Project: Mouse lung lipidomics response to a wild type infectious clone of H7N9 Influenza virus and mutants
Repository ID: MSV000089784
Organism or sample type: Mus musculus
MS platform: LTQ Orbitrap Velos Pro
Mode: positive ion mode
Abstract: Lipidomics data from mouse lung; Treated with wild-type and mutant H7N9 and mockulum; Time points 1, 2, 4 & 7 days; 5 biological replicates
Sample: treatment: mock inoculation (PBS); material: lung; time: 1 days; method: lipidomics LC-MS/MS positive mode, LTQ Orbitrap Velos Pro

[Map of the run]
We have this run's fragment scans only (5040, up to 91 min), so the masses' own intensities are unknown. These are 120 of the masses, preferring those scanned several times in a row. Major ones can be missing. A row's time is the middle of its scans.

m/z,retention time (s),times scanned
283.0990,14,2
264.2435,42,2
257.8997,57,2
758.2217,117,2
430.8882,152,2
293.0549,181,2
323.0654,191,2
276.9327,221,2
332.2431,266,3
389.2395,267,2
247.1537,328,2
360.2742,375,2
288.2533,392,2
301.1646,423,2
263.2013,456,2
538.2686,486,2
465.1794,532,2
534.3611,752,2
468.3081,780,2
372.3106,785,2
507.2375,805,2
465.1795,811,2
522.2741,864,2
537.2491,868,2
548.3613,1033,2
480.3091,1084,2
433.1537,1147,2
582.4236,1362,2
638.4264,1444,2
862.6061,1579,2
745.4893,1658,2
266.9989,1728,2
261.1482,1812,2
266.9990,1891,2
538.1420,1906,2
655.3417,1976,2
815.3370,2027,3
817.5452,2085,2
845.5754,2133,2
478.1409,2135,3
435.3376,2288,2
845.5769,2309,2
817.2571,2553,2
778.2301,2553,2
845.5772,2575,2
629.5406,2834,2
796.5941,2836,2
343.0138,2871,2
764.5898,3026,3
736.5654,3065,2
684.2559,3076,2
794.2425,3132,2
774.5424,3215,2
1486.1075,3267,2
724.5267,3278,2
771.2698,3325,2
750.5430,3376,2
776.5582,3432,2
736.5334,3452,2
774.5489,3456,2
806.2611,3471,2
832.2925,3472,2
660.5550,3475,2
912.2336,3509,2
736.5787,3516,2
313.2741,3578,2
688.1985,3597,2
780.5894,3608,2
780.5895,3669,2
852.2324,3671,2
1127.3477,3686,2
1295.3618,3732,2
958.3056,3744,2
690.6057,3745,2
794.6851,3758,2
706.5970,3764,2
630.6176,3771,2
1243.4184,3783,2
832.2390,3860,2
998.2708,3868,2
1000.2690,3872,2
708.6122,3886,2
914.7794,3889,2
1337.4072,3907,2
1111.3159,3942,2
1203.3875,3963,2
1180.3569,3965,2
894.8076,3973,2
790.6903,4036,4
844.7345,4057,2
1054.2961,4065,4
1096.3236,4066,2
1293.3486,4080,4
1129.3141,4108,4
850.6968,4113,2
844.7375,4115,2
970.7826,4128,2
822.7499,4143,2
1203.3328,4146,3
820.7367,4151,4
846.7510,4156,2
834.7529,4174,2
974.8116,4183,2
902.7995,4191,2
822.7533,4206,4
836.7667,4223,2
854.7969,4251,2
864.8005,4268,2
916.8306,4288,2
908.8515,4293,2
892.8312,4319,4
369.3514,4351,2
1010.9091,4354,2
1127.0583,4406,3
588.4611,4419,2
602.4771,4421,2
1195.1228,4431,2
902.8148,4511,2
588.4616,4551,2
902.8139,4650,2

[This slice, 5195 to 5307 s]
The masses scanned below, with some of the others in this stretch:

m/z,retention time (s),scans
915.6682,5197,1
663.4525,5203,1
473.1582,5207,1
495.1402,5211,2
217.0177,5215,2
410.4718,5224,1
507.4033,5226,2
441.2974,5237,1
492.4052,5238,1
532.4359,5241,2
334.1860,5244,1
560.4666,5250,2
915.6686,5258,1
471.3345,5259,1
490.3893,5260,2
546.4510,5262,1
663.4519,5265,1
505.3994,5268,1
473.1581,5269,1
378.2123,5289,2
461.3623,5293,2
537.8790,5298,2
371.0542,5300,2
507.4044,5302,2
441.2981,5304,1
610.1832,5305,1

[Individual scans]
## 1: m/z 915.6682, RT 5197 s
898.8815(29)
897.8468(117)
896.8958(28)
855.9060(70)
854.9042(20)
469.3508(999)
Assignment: Best ion formula, uncertain: C56H92NaO8+.

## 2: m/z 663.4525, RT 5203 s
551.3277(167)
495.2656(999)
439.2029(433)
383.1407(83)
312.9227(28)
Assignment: Putatively Tris(2,4-di-tert-butylphenyl)phosphate (C42H63O4P, [M+H]+): CC(C)(C)c1ccc(OP(=O)(Oc2ccc(C(C)(C)C)cc2C(C)(C)C)Oc2ccc(C(C)(C)C)cc2C(C)(C)C)c(C(C)(C)C)c1 No standard was run, so an isomer is possible.

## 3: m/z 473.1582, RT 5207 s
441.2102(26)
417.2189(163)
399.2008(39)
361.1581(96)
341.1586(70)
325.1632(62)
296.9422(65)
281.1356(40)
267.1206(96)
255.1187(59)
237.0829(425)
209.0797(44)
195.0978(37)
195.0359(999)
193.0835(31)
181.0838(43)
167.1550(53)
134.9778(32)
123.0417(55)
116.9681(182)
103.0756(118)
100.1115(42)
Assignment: Small ions: 167.1550 C10H19N2+, 103.0756 C5H11O2+. No formula scored well. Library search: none.

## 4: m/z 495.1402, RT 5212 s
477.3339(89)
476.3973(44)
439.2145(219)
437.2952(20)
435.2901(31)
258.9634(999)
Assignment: Candidate ion formulas, none certain: C23H28O10P+ 0.13. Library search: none.

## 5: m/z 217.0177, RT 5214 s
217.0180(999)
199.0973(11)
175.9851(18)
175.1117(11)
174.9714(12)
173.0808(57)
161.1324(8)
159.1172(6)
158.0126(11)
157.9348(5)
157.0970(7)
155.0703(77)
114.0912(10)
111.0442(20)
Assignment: Precursor loses C3H6 to 174.9714. Small ions: 111.0442 C6H7O2+. No formula scored well. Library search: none.

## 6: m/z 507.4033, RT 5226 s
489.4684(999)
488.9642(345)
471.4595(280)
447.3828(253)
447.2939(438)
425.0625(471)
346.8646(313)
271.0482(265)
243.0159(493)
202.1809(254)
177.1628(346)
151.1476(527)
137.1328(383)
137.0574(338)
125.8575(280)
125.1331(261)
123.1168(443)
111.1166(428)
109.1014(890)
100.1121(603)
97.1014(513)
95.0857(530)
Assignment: Precursor loses C2H4O2 to 447.3828. Best ion formula, uncertain: C31H55O5+. A better scan would help confirm this.

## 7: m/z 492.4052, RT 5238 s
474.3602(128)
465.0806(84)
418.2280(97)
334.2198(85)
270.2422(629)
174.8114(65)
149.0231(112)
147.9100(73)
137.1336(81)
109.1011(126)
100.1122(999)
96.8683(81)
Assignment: Small ions: 109.1011 C8H13+, 100.1122 C6H14N+. Candidate ion formulas, none certain: C30H54NO4+ 0.51. The first would be C30H53NO4 as [M+H]+. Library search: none.

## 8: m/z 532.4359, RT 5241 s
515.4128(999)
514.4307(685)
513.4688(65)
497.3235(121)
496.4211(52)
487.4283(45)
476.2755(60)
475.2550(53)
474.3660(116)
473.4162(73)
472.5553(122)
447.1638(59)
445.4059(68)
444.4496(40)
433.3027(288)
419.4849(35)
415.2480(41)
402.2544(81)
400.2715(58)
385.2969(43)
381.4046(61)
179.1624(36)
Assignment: Best ion formula, uncertain: C33H58NO4+.

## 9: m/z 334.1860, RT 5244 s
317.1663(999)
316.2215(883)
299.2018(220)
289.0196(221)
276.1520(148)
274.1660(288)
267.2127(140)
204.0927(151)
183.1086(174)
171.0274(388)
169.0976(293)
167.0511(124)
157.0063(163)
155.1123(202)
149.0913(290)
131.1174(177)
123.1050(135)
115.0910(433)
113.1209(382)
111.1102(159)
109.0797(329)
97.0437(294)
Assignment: Precursor loses C2H4O2 to 274.1660. Small ions: 169.0976 C8H13N2O2+. No formula scored well. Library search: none.

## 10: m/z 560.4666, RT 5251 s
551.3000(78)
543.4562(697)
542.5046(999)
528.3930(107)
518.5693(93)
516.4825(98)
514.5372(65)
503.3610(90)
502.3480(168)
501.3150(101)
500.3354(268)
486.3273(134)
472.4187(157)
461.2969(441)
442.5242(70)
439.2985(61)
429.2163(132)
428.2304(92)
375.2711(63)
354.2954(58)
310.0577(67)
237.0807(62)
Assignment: Best ion formula, uncertain: C35H62NO4+. A better scan would help confirm this. Some main peaks are unassigned, so the spectrum may be mixed.

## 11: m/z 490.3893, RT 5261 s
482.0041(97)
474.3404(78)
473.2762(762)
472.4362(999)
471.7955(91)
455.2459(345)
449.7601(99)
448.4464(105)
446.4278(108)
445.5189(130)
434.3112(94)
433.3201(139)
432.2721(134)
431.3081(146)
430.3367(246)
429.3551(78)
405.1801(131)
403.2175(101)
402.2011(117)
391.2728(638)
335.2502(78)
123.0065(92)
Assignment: Best ion formula, uncertain: C30H52NO4+.

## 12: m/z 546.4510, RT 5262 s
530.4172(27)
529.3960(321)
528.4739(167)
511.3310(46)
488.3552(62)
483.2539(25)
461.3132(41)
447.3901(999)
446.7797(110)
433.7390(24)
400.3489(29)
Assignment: Best ion formula, uncertain: C34H60NO4+. A better scan would help confirm this.

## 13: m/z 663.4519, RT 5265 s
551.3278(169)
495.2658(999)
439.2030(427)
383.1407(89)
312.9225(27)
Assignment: [M+H]+ of Tris(2,4-di-tert-butylphenyl)phosphate (C42H63O4P); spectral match. CC(C)(C)c1ccc(OP(=O)(Oc2ccc(C(C)(C)C)cc2C(C)(C)C)Oc2ccc(C(C)(C)C)cc2C(C)(C)C)c(C(C)(C)C)c1 Isomers are not excluded.

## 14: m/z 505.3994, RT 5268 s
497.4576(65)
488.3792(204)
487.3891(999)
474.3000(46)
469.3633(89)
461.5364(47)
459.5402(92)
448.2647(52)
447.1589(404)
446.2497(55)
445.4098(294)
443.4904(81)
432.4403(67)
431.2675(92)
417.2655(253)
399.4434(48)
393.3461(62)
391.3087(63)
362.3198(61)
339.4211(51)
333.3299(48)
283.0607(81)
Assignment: Precursor loses H2O to 487.3891. Composition C30H53N2O4+; not identified further.

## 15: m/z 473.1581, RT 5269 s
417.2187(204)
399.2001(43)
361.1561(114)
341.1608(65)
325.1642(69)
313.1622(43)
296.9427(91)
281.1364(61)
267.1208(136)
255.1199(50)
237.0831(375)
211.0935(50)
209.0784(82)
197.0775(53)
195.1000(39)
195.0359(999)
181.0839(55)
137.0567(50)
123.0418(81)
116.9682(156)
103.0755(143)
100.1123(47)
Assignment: Small ions: 103.0755 C5H11O2+. No formula scored well. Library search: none.

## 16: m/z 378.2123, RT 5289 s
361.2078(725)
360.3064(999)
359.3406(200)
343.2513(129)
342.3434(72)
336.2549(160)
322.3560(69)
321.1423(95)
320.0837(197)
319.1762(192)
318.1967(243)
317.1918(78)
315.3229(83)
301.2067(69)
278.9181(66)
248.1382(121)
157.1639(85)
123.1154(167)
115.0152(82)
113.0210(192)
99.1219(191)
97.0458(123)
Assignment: No formula scored well. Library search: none.

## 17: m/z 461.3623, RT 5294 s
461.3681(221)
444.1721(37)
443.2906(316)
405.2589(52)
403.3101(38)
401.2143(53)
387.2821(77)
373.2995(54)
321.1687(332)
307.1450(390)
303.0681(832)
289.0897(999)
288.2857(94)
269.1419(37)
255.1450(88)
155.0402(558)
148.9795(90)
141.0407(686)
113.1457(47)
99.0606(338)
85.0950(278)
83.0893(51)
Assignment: Best ion formula, uncertain: C29H49O4+. A better scan would help confirm this. Some main peaks are unassigned, so the spectrum may be mixed.

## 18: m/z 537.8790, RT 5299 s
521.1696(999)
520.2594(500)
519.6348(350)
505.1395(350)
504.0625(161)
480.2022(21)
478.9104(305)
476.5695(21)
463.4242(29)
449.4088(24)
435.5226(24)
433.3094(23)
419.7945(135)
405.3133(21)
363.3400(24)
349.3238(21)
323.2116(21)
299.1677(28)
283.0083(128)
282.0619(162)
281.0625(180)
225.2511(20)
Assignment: Likely inorganic or metal-containing ion. A better scan would help confirm this.

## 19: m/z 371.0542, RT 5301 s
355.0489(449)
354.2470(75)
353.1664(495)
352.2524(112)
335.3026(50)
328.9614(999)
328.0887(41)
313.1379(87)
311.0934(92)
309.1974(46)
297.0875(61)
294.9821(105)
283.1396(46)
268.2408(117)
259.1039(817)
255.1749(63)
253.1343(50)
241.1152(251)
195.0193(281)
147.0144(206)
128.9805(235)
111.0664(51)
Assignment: Likely metal adduct ion. A better scan would help confirm this.

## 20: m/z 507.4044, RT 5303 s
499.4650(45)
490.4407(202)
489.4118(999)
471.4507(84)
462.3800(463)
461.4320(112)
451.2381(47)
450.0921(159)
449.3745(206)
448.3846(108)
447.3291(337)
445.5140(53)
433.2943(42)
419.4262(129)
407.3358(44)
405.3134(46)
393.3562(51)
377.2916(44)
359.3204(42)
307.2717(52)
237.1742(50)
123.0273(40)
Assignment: Best ion formula, uncertain: C31H55O5+. A better scan would help confirm this. Some main peaks are unassigned, so the spectrum may be mixed.

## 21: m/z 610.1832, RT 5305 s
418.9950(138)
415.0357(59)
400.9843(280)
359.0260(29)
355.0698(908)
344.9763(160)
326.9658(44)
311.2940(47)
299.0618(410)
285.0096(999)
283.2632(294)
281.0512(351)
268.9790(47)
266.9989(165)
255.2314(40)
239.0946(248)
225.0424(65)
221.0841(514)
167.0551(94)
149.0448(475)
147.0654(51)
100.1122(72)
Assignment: Small ions: 147.0654 C6H11O4+, 100.1122 C6H14N+. No formula scored well. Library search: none.

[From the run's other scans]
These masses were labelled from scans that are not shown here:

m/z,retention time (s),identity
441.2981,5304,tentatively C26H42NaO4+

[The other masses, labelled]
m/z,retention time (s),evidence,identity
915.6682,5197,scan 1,tentatively C56H92NaO8+
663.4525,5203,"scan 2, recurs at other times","putatively Tris(2,4-di-tert-butylphenyl)phosphate, C42H63O4P [M+H]+, usually a lab contaminant (perhaps background, or a peak's tail)"
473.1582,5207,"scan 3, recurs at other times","no label (perhaps background, or a peak's tail)"
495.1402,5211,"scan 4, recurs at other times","no label (perhaps background, or a peak's tail)"
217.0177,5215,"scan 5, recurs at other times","no label (perhaps background, or a peak's tail)"
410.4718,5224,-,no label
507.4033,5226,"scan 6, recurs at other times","tentatively C31H55O5+ (perhaps background, or a peak's tail)"
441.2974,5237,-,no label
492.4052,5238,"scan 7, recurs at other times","no label (perhaps background, or a peak's tail)"
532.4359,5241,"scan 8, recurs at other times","tentatively C33H58NO4+ (perhaps background, or a peak's tail)"
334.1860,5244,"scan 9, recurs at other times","no label (perhaps background, or a peak's tail)"
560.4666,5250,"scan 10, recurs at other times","tentatively C35H62NO4+ (the spectrum may be mixed) (perhaps background, or a peak's tail)"
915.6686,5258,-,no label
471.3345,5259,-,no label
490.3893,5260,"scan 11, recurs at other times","tentatively C30H52NO4+ (perhaps background, or a peak's tail)"
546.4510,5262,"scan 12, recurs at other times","tentatively C34H60NO4+ (perhaps background, or a peak's tail)"
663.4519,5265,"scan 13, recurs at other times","putatively Tris(2,4-di-tert-butylphenyl)phosphate, C42H63O4P [M+H]+, usually a lab contaminant (perhaps background, or a peak's tail)"
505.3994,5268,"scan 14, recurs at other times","probably C30H53N2O4+ (perhaps background, or a peak's tail)"
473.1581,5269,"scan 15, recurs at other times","no label (perhaps background, or a peak's tail)"
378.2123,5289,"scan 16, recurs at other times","no label (perhaps background, or a peak's tail)"
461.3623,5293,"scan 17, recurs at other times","tentatively C29H49O4+ (the spectrum may be mixed) (perhaps background, or a peak's tail)"
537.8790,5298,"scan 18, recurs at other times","probably an inorganic or metal-containing ion (perhaps background, or a peak's tail)"
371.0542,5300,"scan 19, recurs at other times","probably a metal adduct ion (perhaps background, or a peak's tail)"
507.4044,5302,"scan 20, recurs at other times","tentatively C31H55O5+ (the spectrum may be mixed) (perhaps background, or a peak's tail)"
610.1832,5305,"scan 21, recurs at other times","no label (perhaps background, or a peak's tail)"